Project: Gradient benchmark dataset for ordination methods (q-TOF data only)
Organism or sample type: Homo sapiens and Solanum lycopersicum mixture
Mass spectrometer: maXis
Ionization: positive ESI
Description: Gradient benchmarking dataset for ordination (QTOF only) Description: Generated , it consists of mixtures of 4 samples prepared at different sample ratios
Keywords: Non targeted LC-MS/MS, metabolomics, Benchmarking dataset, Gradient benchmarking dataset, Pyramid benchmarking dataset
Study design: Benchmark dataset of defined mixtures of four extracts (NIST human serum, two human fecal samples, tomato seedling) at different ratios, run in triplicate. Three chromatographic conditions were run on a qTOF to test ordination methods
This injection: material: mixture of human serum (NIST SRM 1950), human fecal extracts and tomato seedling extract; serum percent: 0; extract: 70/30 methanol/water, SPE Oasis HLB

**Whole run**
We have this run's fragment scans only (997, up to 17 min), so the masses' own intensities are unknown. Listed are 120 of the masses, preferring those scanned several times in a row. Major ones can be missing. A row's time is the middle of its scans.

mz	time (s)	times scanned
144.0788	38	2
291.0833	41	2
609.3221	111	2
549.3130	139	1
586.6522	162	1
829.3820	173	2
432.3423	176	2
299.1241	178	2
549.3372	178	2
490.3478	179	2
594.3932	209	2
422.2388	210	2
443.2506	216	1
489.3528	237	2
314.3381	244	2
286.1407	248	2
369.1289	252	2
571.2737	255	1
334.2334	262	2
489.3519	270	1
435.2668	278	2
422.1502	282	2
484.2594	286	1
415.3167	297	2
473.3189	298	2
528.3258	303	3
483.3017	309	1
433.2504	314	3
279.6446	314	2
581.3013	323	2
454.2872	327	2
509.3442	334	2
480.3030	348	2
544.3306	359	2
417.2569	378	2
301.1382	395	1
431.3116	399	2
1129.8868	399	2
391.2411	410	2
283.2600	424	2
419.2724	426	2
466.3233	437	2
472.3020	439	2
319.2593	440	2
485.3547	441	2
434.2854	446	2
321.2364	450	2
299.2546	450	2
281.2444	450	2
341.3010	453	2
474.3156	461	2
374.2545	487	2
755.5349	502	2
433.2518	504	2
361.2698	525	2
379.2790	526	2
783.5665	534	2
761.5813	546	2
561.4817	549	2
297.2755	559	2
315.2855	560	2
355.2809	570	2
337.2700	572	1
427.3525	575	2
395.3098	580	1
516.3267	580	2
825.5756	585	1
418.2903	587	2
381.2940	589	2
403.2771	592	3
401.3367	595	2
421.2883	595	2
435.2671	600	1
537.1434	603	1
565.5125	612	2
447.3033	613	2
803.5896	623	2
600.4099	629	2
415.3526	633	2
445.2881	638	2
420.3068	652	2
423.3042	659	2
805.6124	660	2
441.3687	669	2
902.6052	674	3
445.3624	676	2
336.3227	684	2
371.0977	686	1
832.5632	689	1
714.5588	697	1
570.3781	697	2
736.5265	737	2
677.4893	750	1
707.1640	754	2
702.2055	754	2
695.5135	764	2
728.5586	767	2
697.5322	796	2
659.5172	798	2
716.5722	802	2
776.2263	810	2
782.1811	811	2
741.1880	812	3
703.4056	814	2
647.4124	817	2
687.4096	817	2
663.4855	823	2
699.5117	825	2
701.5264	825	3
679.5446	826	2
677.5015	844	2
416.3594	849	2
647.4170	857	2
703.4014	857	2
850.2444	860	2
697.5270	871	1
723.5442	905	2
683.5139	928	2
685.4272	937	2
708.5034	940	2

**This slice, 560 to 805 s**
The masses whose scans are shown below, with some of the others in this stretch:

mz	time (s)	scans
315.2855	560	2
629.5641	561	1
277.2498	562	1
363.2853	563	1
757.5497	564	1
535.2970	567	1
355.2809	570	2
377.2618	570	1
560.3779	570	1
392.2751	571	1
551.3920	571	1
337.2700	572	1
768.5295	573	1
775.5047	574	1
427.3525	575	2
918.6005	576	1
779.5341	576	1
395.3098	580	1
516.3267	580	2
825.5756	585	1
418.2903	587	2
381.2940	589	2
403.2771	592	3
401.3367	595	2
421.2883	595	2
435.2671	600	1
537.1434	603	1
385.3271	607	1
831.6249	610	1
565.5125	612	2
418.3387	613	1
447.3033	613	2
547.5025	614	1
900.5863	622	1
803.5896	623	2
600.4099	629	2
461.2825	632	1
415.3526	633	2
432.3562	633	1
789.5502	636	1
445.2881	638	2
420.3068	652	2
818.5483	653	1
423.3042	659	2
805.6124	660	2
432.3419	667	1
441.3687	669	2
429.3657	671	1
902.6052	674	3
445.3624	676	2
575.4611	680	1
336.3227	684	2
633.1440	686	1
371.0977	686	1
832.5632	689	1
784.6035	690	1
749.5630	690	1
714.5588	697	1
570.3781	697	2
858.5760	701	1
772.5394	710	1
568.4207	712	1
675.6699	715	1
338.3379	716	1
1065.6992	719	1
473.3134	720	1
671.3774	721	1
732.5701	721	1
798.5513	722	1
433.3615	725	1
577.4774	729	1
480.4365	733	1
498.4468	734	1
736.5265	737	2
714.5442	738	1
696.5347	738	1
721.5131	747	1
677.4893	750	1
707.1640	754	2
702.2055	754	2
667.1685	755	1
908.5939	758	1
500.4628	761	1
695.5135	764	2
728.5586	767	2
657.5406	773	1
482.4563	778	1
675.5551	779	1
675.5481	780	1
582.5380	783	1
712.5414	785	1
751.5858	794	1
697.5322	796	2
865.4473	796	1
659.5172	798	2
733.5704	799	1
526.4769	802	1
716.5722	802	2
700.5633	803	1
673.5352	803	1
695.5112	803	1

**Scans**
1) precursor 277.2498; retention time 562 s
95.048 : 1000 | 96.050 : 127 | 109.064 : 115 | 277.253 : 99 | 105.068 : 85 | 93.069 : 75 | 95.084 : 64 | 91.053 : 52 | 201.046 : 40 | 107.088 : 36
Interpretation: Ion formula C19H33O+; adduct and structure open. Confidence 0.99.
Peaks: 91.053 C7H7+ (loss of C12H26O); 93.069 C7H9+ (loss of C12H24O); 95.048 C6H7O+ (loss of C13H26); 95.084 C7H11+ (loss of C12H22O); 105.068 C8H9+ (loss of C11H24O); 109.064 C7H9O+ (loss of C12H24); 277.253 C19H33O+ (precursor)
Candidates for C19H32O [M+H]+, with the chance of each: 2-pentadec-14-enylfuran, C=CCCCCCCCCCCCCCc1ccco1 0.11; other 0.89

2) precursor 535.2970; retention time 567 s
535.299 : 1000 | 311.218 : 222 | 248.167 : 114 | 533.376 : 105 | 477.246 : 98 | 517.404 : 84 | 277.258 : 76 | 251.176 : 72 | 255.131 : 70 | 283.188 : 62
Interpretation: Best ion formula, uncertain: C24H49NaO9P+. This ion alone may not settle the call.

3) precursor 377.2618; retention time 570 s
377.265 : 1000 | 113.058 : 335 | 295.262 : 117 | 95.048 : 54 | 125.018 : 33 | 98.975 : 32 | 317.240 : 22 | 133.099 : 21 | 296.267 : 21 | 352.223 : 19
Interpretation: Best ion formula, uncertain: C21H38NaO4+. Confidence 0.56.
Peaks: 113.058 C4H10NaO2+; 377.265 C21H38NaO4+ (precursor)
Candidates for C21H38O4 [M+Na]+, with the chance of each: CCCCCCC=CCCCCCCCC(=O)CC(O)COC(C)=O (in silico) 0.13; other 0.87

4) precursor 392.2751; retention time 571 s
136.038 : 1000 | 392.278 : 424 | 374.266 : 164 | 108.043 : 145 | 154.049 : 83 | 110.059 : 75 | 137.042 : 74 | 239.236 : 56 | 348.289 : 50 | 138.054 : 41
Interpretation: [M+H]+ of C23H37NO4; probably 5-(hexadecanoylamino)-2-hydroxybenzoic acid, CCCCCCCCCCCCCCCC(=O)Nc1ccc(O)c(C(=O)O)c1 or a near isomer. Confidence 0.75. Likely class: Benzene and substituted derivatives.
Peaks: 108.043 C6H6NO+; 110.059 C6H8NO+; 136.038 C7H6NO2+; 138.054 C7H8NO2+; 154.049 C7H8NO3+; 239.236 C16H31O+ (loss of C7H7NO3); 348.289 C22H38NO2+ (loss of CO2); 374.266 C23H36NO3+ (loss of H2O); 392.278 C23H38NO4+ (precursor)

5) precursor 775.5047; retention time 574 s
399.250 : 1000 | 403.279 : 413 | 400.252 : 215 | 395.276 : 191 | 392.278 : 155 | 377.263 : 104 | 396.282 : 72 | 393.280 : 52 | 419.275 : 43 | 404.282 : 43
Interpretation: Best ion formula, uncertain: C46H72NaO8+. Confidence 0.60.
Peaks: 377.263 C21H38NaO4+

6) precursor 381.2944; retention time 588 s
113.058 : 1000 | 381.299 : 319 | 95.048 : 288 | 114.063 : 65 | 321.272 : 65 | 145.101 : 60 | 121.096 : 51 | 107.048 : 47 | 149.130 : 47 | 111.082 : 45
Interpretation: Best ion formula, uncertain: C21H42NaO4+. Confidence 0.69.
Peaks: 111.082 C7H11O+; 145.101 C11H13+; 381.299 C21H42NaO4+ (precursor)

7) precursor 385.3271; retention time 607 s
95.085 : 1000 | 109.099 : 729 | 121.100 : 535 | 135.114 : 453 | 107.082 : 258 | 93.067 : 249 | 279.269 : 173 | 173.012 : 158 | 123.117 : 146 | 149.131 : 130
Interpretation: C23H45O4+; most likely C23H44O4 as [M+H]+. No structure assigned. Confidence 0.81.
Peaks: 95.085 C7H11+; 109.099 C8H13+; 121.100 C9H13+; 123.117 C9H15+; 149.131 C11H17+; 279.269 C19H35O+ (loss of C4H10O3)

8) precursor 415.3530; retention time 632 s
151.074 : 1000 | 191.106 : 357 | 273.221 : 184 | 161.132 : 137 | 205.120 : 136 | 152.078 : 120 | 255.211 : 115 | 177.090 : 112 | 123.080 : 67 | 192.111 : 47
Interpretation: Best ion formula, uncertain: C28H47O2+. Confidence 0.87.
Peaks: 123.080 C8H11O+; 151.074 C9H11O2+; 161.132 C12H17+; 177.090 C11H13O2+; 191.106 C12H15O2+; 205.120 C13H17O2+; 255.211 C19H27+ (loss of C9H20O2); 273.221 C19H29O+ (loss of C9H18O)
Candidates for C28H46O2 [M+H]+, with the chance of each: CC(C)=CCCC(C)CCCC(C)CCCC1(C)CCc2cc(O)c(C)c(C)c2O1 0.14; CC(C)=CCCC(C)CCCC(C)CCCC1(C)CCc2c(C)c(O)cc(C)c2O1 0.13; other 0.73

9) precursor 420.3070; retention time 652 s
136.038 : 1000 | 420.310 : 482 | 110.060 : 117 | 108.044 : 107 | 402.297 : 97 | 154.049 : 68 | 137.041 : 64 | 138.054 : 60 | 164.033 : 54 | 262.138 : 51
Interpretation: [M+H]+ of C25H41NO4; a weak lead is 2-hydroxy-5-(octadecanoylamino)benzoic acid, CCCCCCCCCCCCCCCCCC(=O)Nc1ccc(O)c(C(=O)O)c1 or something close to it. This scan alone may not settle the call. Confidence 0.51.
Peaks: 108.044 C6H6NO+; 110.060 C6H8NO+; 136.038 C7H6NO2+; 138.054 C7H8NO2+; 154.049 C7H8NO3+; 164.033 C8H6NO3+; 402.297 C25H40NO3+ (loss of H2O); 420.310 C25H42NO4+ (precursor)

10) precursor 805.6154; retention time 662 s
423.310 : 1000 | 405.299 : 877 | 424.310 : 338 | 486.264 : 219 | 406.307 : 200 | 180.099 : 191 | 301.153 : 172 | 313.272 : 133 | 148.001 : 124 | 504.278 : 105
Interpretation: Best ion formula, uncertain: C46H86NaO9+. This ion alone may not settle the call. Confidence 0.52.
Peaks: 313.272 C19H37O3+

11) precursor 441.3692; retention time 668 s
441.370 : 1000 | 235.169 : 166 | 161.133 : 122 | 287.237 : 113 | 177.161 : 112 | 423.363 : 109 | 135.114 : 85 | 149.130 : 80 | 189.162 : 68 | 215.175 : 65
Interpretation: Best ion formula, uncertain: C30H49O2+. Confidence 0.80.
Peaks: 161.133 C12H17+; 189.162 C14H21+; 235.169 C15H23O2+; 287.237 C20H31O+ (loss of C10H18O); 423.363 C30H47O+ (loss of H2O); 441.370 C30H49O2+ (precursor)
Candidates for C30H48O2 [M+H]+, with the chance of each: 11-oxo-alpha-amyrin, CC1CCC2(C)CCC3(C)C(=CC(=O)C4C5(C)CCC(O)C(C)(C)C5CCC43C)C2C1C 0.17; other 0.83

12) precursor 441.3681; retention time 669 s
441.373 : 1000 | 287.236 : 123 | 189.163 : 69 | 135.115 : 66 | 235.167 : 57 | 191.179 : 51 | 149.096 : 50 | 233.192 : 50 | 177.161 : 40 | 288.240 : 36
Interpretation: [M+H]+ of C30H48O2, probably 11-oxo-alpha-amyrin, CC1CCC2(C)CCC3(C)C(=CC(=O)C4C5(C)CCC(O)C(C)(C)C5CCC43C)C2C1C. Confidence 0.72. Likely class: Prenol lipids.
Peaks: 135.115 C10H15+; 149.096 C10H13O+; 189.163 C14H21+; 191.179 C14H23+; 233.192 C16H25O+; 235.167 C15H23O2+; 287.236 C20H31O+ (loss of C10H18O); 441.373 C30H49O2+ (precursor)
Candidates for C30H48O2 [M+H]+, with the chance of each: 11-oxo-alpha-amyrin, CC1CCC2(C)CCC3(C)C(=CC(=O)C4C5(C)CCC(O)C(C)(C)C5CCC43C)C2C1C 0.72; 11-oxo-beta-amyrin, CC1(C)CCC2(C)CCC3(C)C(=CC(=O)C4C5(C)CCC(O)C(C)(C)C5CCC43C)C2C1 0.16; other 0.12

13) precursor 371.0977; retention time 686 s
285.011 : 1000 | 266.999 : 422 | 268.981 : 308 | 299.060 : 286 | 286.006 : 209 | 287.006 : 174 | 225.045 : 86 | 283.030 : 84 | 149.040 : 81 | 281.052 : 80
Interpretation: Likely siloxane background ion. Confidence 0.95.

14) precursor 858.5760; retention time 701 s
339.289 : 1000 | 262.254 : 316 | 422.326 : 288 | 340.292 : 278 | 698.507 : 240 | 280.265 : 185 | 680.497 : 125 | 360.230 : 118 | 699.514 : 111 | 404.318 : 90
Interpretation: Best ion formula, uncertain: C46H85NO11P+. Confidence 0.68.
Peaks: 262.254 C18H32N+; 280.265 C18H34NO+; 339.289 C21H39O3+; 404.318 C25H42NO3+; 422.326 C25H44NO4+; 698.507 C39H73NO7P+ (loss of C7H12O4)
Candidates for C46H84NO11P [M+H]+, with the chance of each: CCCCCCCCC=CCCCCCCCC(=O)OCC(COP(=O)(O)OCCNC(=O)CCCC(=O)O)OC(=O)CCCCCCCC=CCCCCCCCC 0.51; other 0.49

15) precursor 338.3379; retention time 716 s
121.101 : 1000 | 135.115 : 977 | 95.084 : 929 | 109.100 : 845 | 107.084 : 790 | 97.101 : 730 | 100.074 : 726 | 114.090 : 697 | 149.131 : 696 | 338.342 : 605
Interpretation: C22H44NO+; most likely C22H43NO as [M+H]+. No structure assigned. Confidence 0.97. Likely class: Fatty Acyls.
Peaks: 95.084 C7H11+; 97.101 C7H13+; 100.074 C5H10NO+; 107.084 C8H11+; 109.100 C8H13+; 114.090 C6H12NO+; 121.101 C9H13+; 135.115 C10H15+; 149.131 C11H17+; 338.342 C22H44NO+ (precursor)

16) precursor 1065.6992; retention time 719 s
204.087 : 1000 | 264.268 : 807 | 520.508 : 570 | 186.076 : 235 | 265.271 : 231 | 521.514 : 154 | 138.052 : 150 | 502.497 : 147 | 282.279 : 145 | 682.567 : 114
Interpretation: [M+H]+ of C54H100N2O18; a weak lead is CCCCCCCCCCCCCC=CC(O)C(COC1OC(CO)C(OC2OC(CO)C(O)C(OC3OC(CO)C(O)C(O)C3NC(C)=O)C2O)C(O)C1O)NC(=O)CCCCCCCCCCCCCCC or something close to it. Confidence 0.53. Likely class: Sphingolipids.
Peaks: 186.076 C8H12NO4+; 204.087 C8H14NO5+; 264.268 C18H34N+; 282.279 C18H36NO+; 502.497 C34H64NO+; 682.567 C40H76NO7+
Candidates for C54H100N2O18 [M+H]+, with the chance of each: CCCCCCCCCCCCCC=CC(O)C(COC1OC(CO)C(OC2OC(CO)C(O)C(OC3OC(CO)C(O)C(O)C3NC(C)=O)C2O)C(O)C1O)NC(=O)CCCCCCCCCCCCCCC 0.09; GA2 d18:1/16:0, CCCCCCCCCCCCCC=CC(O)C(COC1OC(CO)C(OC2OC(CO)C(OC3OC(CO)C(O)C(O)C3NC(C)=O)C(O)C2O)C(O)C1O)NC(=O)CCCCCCCCCCCCCCC 0.09; other 0.82

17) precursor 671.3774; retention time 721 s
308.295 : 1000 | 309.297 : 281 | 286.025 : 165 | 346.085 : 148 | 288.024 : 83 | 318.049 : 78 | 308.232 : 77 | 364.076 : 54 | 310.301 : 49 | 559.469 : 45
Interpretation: Best ion formula, uncertain: C38H56ClN2O6+. Confidence 0.57.
Peaks: 286.025 C15H9ClNO3+; 308.232 C16H35ClNO2+; 308.295 C20H38NO+
Candidates for C38H55ClN2O6 [M+H]+, with the chance of each: CCCCCCCCC=CCCCCCCCC(=O)NCCOCc1nc(C)c(C(=O)OC)c(-c2ccccc2Cl)c1C(=O)OCC (in silico) 0.21; other 0.79

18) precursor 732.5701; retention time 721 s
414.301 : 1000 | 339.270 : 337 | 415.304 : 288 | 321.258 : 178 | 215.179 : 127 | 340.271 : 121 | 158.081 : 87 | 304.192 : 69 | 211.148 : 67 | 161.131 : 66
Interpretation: C44H78NO7+; most likely C44H77NO7 as [M+H]+. No structure assigned. Confidence 0.87.
Peaks: 158.081 C7H12NO3+; 161.131 C12H17+; 211.148 C16H19+; 215.179 C16H23+; 304.192 C18H26NO3+; 321.258 C24H33+; 339.270 C24H35O+; 414.301 C26H40NO3+
Candidates for C44H77NO7 [M+H]+, with the chance of each: CCCCCCC(O)CCCCCCCCCCC(=O)OC1CCC2(C)C(CCC3C2CC(O)C2(C)C(C(C)CCC(=O)NCC(=O)O)CCC32)C1 (in silico) 0.16; other 0.84

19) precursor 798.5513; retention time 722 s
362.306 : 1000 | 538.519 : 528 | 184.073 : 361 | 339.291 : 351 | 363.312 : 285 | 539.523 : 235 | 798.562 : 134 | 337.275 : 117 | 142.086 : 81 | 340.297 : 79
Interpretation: A weak lead: PI-Cer 34:0;O3, C40H80NO12P, [M+H]+. Confidence 0.67.
Peaks: 142.086 C7H12NO2+; 337.275 C21H37O3+; 339.291 C21H39O3+; 362.306 C23H40NO2+; 363.312 C20H43O5+; 538.519 C34H68NO3+

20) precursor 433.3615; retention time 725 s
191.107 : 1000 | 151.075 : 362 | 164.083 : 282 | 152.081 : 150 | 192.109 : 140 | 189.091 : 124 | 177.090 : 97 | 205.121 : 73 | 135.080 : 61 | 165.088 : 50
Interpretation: Best ion formula, uncertain: C28H49O3+. Confidence 0.62.
Peaks: 135.080 C9H11O+; 151.075 C9H11O2+; 177.090 C11H13O2+; 189.091 C12H13O2+; 191.107 C12H15O2+; 205.121 C13H17O2+
Candidates for C28H48O3 [M+H]+, with the chance of each: 13'-Hydroxy-gamma-tocopherol, Cc1c(O)cc2c(c1C)OC(C)(CCCC(C)CCCC(C)CCCC(C)CO)CC2 0.10; Cc1c(O)cc2c(c1C)OC(C)(CCCC(C)CCCC(C)CCCC(C)C)C(O)C2 (in silico) 0.03; Cc1cc(O)c(C)c2c1OC(C)(CCCC(C)CCCC(C)CCCC(C)CO)CC2 (in silico) 0.03; other 0.84

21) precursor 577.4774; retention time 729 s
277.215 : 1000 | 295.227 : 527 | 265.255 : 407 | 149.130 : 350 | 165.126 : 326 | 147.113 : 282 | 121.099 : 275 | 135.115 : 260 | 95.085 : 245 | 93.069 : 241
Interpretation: Best ion formula, uncertain: C36H65O5+. Confidence 0.63.
Peaks: 93.069 C7H9+; 95.085 C7H11+; 135.115 C10H15+; 165.126 C11H17O+; 265.255 C18H33O+; 277.215 C18H29O2+; 295.227 C18H31O3+

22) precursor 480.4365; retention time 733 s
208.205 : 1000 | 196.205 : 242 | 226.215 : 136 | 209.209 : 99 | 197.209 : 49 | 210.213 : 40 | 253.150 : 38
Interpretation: A weak lead: Cer 30:2;O2, C30H57NO3, [M+H]+. Confidence 0.63.
Peaks: 196.205 C13H26N+; 208.205 C14H26N+; 226.215 C14H28NO+

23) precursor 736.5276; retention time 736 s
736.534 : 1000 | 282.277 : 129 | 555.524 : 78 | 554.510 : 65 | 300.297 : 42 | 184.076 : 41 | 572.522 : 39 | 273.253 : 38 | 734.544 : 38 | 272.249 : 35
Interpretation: A weak lead: PC O-34:6, C42H74NO7P, [M+H]+. This scan alone may not settle the call. Confidence 0.66.
Peaks: 184.076 C12H10NO+; 282.277 C18H36NO+; 736.534 C42H75NO7P+ (precursor)

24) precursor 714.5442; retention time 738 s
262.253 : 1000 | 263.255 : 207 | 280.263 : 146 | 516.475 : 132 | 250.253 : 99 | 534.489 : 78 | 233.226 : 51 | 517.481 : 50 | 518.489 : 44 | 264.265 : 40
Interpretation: C40H76NO9+; most likely C40H75NO9 as [M+H]+. No structure assigned. Confidence 0.99. Likely class: Sphingolipids.
Peaks: 233.226 C17H29+; 250.253 C17H32N+; 262.253 C18H32N+; 280.263 C18H34NO+; 516.475 C34H62NO2+ (loss of C6H14O7); 518.489 C34H64NO2+ (loss of C6H12O7); 534.489 C34H64NO3+ (loss of C6H12O6)

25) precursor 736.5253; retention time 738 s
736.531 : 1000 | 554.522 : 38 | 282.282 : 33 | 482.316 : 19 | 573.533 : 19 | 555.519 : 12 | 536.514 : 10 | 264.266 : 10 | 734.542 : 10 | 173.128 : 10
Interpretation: Elutes with scan 24, and the two masses fit one molecule, C40H75NO9, as [M+H]+ there and [M+Na]+ here. From this scan alone: A weak lead: PC O-34:6, C42H74NO7P, [M+H]+. This scan alone may not settle the call. Confidence 0.64.
Peaks: 264.266 C18H34N+; 282.282 C18H36NO+; 536.514 C38H66N+; 555.519 C38H67O2+ (loss of C4H8NO5P); 736.531 C42H75NO7P+ (precursor)

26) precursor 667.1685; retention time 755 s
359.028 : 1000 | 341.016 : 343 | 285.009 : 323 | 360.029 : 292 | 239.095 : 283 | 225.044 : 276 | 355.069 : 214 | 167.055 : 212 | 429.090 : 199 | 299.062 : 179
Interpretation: Likely siloxane background ion. Confidence 0.95.

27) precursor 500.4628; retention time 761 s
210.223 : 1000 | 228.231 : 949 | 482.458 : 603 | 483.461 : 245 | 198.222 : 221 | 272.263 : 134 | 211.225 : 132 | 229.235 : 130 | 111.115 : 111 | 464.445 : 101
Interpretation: C30H62NO4+; most likely C30H61NO4 as [M+H]+. No structure assigned. Confidence 0.96.
Peaks: 111.115 C8H15+; 198.222 C13H28N+; 210.223 C14H28N+; 228.231 C14H30NO+; 464.445 C30H58NO2+ (loss of 2 H2O); 482.458 C30H60NO3+ (loss of H2O)

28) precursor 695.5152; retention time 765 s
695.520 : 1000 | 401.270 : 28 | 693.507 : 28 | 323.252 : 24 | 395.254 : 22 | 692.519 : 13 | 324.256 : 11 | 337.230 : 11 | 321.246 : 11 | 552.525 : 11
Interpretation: Best ion formula, uncertain: C42H72NaO6+. This scan alone may not settle the call. Confidence 0.71.
Peaks: 321.246 C20H33O3+; 323.252 C18H36NaO3+; 395.254 C24H36NaO3+; 695.520 C42H72NaO6+ (precursor)

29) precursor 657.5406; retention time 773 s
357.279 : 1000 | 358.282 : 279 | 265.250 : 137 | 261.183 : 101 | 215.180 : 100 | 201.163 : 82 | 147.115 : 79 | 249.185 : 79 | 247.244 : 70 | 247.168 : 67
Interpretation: C42H73O5+; most likely C42H72O5 as [M+H]+. No structure assigned. Confidence 0.81. Likely class: Steroids and steroid derivatives.
Peaks: 147.115 C11H15+; 201.163 C15H21+; 215.180 C16H23+; 247.168 C16H23O2+; 247.244 C18H31+; 249.185 C16H25O2+; 261.183 C17H25O2+; 265.250 C18H33O+; 357.279 C24H37O2+

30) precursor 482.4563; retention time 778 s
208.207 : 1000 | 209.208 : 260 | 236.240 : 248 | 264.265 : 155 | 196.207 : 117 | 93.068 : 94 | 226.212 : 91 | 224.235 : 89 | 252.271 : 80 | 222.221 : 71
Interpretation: C30H60NO3+; most likely C30H59NO3 as [M+H]+. No structure assigned. Confidence 0.91.
Peaks: 93.068 C7H9+; 196.207 C13H26N+; 208.207 C14H26N+; 222.221 C15H28N+; 224.235 C15H30N+; 252.271 C17H34N+

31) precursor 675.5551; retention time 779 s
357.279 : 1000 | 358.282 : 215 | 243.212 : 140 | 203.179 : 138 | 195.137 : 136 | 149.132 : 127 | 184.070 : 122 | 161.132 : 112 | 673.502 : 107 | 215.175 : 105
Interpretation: C42H75O6+; most likely C42H74O6 as [M+H]+. No structure assigned. Confidence 0.83. Likely class: Steroids and steroid derivatives. This scan alone may not settle the call.
Peaks: 149.132 C11H17+; 161.132 C12H17+; 195.137 C12H19O2+; 203.179 C15H23+; 243.212 C18H27+; 357.279 C24H37O2+
Candidates for C42H74O6 [M+H]+, with the chance of each: CCCCCCC(O)CCCCCCCCCCC(=O)OC1CCC2(C)C(CCC3C2CC(O)C2(C)C(C(C)CCC(=O)O)CCC32)C1 (in silico) 0.07; CCCCCCC(O)CCCCCCCCCCC(=O)OC1CCC2(C)C(C1)CC(O)C1C2CCC2(C)C(C(C)CCC(=O)O)CCC12 (in silico) 0.05; other 0.88

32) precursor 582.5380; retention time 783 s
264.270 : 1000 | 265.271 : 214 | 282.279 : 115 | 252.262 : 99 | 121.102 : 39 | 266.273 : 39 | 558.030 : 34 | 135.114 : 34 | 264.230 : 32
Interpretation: C36H72NO4+; most likely C36H71NO4 as [M+H]+. No structure assigned. Confidence 0.96. Likely class: Sphingolipids.
Peaks: 264.270 C18H34N+; 282.279 C18H36NO+

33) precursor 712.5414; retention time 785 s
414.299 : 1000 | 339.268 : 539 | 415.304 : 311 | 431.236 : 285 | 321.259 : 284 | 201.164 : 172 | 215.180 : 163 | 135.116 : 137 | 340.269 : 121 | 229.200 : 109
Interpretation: Best ion formula, uncertain: C40H74NO9+. This scan alone may not settle the call. Confidence 0.68.
Peaks: 135.116 C10H15+; 201.164 C15H21+; 215.180 C16H23+; 321.259 C24H33+; 339.268 C24H35O+

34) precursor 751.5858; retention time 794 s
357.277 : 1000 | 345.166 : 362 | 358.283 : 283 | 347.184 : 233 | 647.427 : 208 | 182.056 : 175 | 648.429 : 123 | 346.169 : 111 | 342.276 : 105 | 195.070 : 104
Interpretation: [M+H]+ of C48H78O6; a weak lead is CC(CCC(=O)O)C1CCC2C3CCC4CC(OC(=O)CCC(C)C5CCC6C7C(O)CC8CC(O)CCC8(C)C7CCC56C)CCC4(C)C3CCC12C or something close to it. Confidence 0.50. Likely class: Steroids and steroid derivatives.
Peaks: 347.184 C20H27O5+; 357.277 C24H37O2+
Candidates for C48H78O6 [M+H]+, with the chance of each: CC(CCC(=O)O)C1CCC2C3CCC4CC(OC(=O)CCC(C)C5CCC6C7C(O)CC8CC(O)CCC8(C)C7CCC56C)CCC4(C)C3CCC12C 0.40; CC(CCC(=O)OC1CCC2(C)C(C1)CC(O)C1C2CCC2(C)C(C(C)CCC(=O)O)CCC12)C1CCC2C3C(O)CC4CCCCC4(C)C3CCC12C 0.04; CC(CCC(=O)OC1CCC2(C)C(CCC3C2CC(O)C2(C)C(C(C)CCC(=O)O)CCC32)C1)C1CCC2C3CCC4CC(O)CCC4(C)C3CCC12C 0.03; other 0.53

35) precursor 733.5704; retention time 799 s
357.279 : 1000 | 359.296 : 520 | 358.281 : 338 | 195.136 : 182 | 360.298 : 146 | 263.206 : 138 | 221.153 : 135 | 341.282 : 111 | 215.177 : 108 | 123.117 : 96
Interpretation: Appears at about the same time as scan 34, and together they fit one molecule, C48H78O6, as [M+H]+ there and [M+H-H2O]+ here. So this ion is probably C48H77O5+.
Peaks: 123.117 C9H15+; 195.136 C12H19O2+; 215.177 C16H23+; 221.153 C14H21O2+; 341.282 C24H37O+; 357.279 C24H37O2+; 359.296 C24H39O2+
Candidates, with the chance of each: CCC=CCC=CCC=CCC=CCC=CCCCCCCCC(=O)OC1CCC2(C)C(CCC3C2CC(O)C2(C)C(C(C)CCC(=O)O)CCC32)C1 as [M+H]+ 0.09; CC(CCC(=O)O)C1CCC2C3CCC4CC(OC(=O)CCC(C)C5CCC6C7CCC8CC(O)CCC8(C)C7CC(O)C56C)CCC4(C)C3CCC12C as [M+H-H2O]+ 0.08; CC(CCC(=O)OC1CCC2(C)C(C1)CC(O)C1C2CCC2(C)C(C(C)CCC(=O)O)CCC12)C1CCC2C3C(O)CC4CCCCC4(C)C3CCC12C as [M+H-H2O]+ 0.05; CC(CCC(=O)OC1CCC2(C)C(CCC3C2CC(O)C2(C)C(C(C)CCC(=O)O)CCC32)C1)C1CCC2C3CCC4CC(O)CCC4(C)C3CCC12C as [M+H-H2O]+ 0.05; CC(CCC(=O)OC1CCC2(C)C(C1)CC(O)C1C2CCC2(C)C(C(C)CCC(=O)O)CCC12)C1CCC2C3CCC4CC(O)CCC4(C)C3CCC12C as [M+H-H2O]+ (in silico) 0.04; other 0.69

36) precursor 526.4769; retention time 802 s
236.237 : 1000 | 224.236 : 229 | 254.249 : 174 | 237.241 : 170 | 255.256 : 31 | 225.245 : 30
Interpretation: Best ion formula, uncertain: C32H64NO4+. Confidence 0.82.
Peaks: 224.236 C15H30N+; 236.237 C16H30N+; 254.249 C16H32NO+

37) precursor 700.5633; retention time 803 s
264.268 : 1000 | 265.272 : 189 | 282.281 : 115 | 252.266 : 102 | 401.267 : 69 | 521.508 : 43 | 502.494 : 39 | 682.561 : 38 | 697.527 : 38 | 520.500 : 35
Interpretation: C40H78NO8+; most likely C40H77NO8 as [M+H]+. No structure assigned. Confidence 0.98. Likely class: Sphingolipids.
Peaks: 252.266 C17H34N+; 264.268 C18H34N+; 282.281 C18H36NO+; 521.508 C38H65+

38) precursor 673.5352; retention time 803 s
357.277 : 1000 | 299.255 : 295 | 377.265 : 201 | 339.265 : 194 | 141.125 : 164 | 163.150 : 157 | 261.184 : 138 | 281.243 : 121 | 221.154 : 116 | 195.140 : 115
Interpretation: [M+H]+ of C42H72O6; a weak lead is CCCCCCCCC=CCCCCCCCC(=O)OC1CCC2(C)C(C1)CC(O)C1C2CC(O)C2(C)C(C(C)CCC(=O)O)CCC12 or something close to it. This scan alone may not settle the call. Confidence 0.51.
Peaks: 195.140 C12H19O2+; 221.154 C14H21O2+; 261.184 C17H25O2+; 299.255 C18H35O3+; 339.265 C24H35O+; 357.277 C24H37O2+; 377.265 C23H37O4+

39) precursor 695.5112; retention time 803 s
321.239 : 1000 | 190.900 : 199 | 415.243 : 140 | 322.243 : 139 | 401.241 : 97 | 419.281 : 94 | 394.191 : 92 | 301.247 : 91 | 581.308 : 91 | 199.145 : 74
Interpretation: Best ion formula, uncertain: C40H71O9+. This ion alone may not settle the call. Confidence 0.69.
Peaks: 321.239 C20H33O3+; 419.281 C25H39O5+

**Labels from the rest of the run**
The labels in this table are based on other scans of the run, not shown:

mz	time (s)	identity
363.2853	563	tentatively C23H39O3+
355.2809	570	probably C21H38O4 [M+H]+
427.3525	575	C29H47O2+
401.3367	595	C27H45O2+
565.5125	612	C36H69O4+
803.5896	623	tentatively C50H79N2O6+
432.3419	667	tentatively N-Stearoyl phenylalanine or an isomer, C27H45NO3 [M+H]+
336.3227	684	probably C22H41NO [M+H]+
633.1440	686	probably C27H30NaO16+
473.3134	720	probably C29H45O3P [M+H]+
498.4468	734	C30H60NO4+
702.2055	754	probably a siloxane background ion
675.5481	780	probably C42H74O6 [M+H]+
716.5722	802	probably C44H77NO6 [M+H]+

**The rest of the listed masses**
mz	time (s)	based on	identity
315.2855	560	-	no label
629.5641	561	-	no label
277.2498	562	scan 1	C19H33O+
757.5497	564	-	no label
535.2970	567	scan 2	tentatively C24H49NaO9P+
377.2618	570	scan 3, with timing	probably [M+Na]+ of the molecule that gives 355.2809 (C21H38O4)
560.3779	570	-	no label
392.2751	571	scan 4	likely 5-(hexadecanoylamino)-2-hydroxybenzoic acid or an isomer, C23H37NO4 [M+H]+
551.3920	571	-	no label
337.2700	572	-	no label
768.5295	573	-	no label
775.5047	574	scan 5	tentatively C46H72NaO8+
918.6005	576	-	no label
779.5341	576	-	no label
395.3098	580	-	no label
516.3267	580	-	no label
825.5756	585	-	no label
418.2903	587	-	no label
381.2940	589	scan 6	tentatively C21H42NaO4+
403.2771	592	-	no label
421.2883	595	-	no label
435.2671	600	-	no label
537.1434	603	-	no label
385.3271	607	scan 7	probably C23H44O4 [M+H]+
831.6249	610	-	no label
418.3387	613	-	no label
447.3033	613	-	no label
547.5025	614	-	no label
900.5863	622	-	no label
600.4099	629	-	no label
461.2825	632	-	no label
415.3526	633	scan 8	tentatively C28H47O2+
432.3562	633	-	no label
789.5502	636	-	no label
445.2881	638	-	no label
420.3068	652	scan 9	tentatively 2-hydroxy-5-(octadecanoylamino)benzoic acid or an isomer, C25H41NO4 [M+H]+
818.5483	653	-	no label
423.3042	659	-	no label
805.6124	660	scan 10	tentatively C46H86NaO9+
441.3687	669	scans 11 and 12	likely 11-oxo-alpha-amyrin, C30H48O2 [M+H]+
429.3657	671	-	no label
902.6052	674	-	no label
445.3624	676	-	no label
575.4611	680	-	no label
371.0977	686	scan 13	probably a siloxane background ion
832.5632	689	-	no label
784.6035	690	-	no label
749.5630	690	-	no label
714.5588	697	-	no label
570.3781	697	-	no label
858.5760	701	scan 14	tentatively C46H85NO11P+
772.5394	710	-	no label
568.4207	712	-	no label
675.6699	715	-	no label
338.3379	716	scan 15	probably C22H43NO [M+H]+
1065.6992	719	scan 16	tentatively CCCCCCCCCCCCCC=CC(O)C(COC1OC(CO)C(OC2OC(CO)C(O)C(OC3OC(CO)C(O)C(O)C3NC(C)=O)C2O)C(O)C1O)NC(=O)CCCCCCCCCCCCCCC or an isomer, C54H100N2O18 [M+H]+
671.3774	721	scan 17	tentatively C38H56ClN2O6+
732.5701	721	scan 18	probably C44H77NO7 [M+H]+
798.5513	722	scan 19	tentatively PI-Cer 34:0;O3, C40H80NO12P [M+H]+
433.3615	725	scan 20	tentatively C28H49O3+
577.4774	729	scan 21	tentatively C36H65O5+
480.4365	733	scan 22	tentatively Cer 30:2;O2, C30H57NO3 [M+H]+
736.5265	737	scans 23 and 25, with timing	tentatively PC O-34:6, C42H74NO7P [M+H]+, though it may just be [M+Na]+ of the molecule that gives 714.5442 (C40H75NO9)
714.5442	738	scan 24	probably C40H75NO9 [M+H]+
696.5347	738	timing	probably [M+H-H2O]+ of the molecule that gives 714.5442 (C40H75NO9)
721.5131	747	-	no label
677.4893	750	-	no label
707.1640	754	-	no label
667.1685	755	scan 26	probably a siloxane background ion
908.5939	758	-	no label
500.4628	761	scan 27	probably C30H61NO4 [M+H]+
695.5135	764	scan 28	tentatively C42H72NaO6+
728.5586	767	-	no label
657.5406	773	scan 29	probably C42H72O5 [M+H]+
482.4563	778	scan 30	probably C30H59NO3 [M+H]+
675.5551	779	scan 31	probably C42H74O6 [M+H]+
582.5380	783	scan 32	probably C36H71NO4 [M+H]+
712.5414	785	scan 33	tentatively C40H74NO9+
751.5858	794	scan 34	tentatively CC(CCC(=O)O)C1CCC2C3CCC4CC(OC(=O)CCC(C)C5CCC6C7C(O)CC8CC(O)CCC8(C)C7CCC56C)CCC4(C)C3CCC12C or an isomer, C48H78O6 [M+H]+
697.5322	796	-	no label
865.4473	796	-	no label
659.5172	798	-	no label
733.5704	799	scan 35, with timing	probably [M+H-H2O]+ of the molecule that gives 751.5858 (C48H78O6)
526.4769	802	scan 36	tentatively C32H64NO4+
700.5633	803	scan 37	probably C40H77NO8 [M+H]+
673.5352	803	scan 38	tentatively CCCCCCCCC=CCCCCCCCC(=O)OC1CCC2(C)C(C1)CC(O)C1C2CC(O)C2(C)C(C(C)CCC(=O)O)CCC12 or an isomer, C42H72O6 [M+H]+
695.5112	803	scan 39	tentatively C40H71O9+

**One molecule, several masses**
- At 570 s, 2 masses probably come from one molecule, C21H38O4: 355.2809 [M+H]+ and 377.2618 [M+Na]+.
- At 738 s, 2 masses probably come from one molecule, C40H75NO9: 714.5442 [M+H]+ and 696.5347 [M+H-H2O]+.
- At 794 s, 2 masses probably come from one molecule, tentatively CC(CCC(=O)O)C1CCC2C3CCC4CC(OC(=O)CCC(C)C5CCC6C7C(O)CC8CC(O)CCC8(C)C7CCC56C)CCC4(C)C3CCC12C or an isomer (C48H78O6): 751.5858 [M+H]+ and 733.5704 [M+H-H2O]+.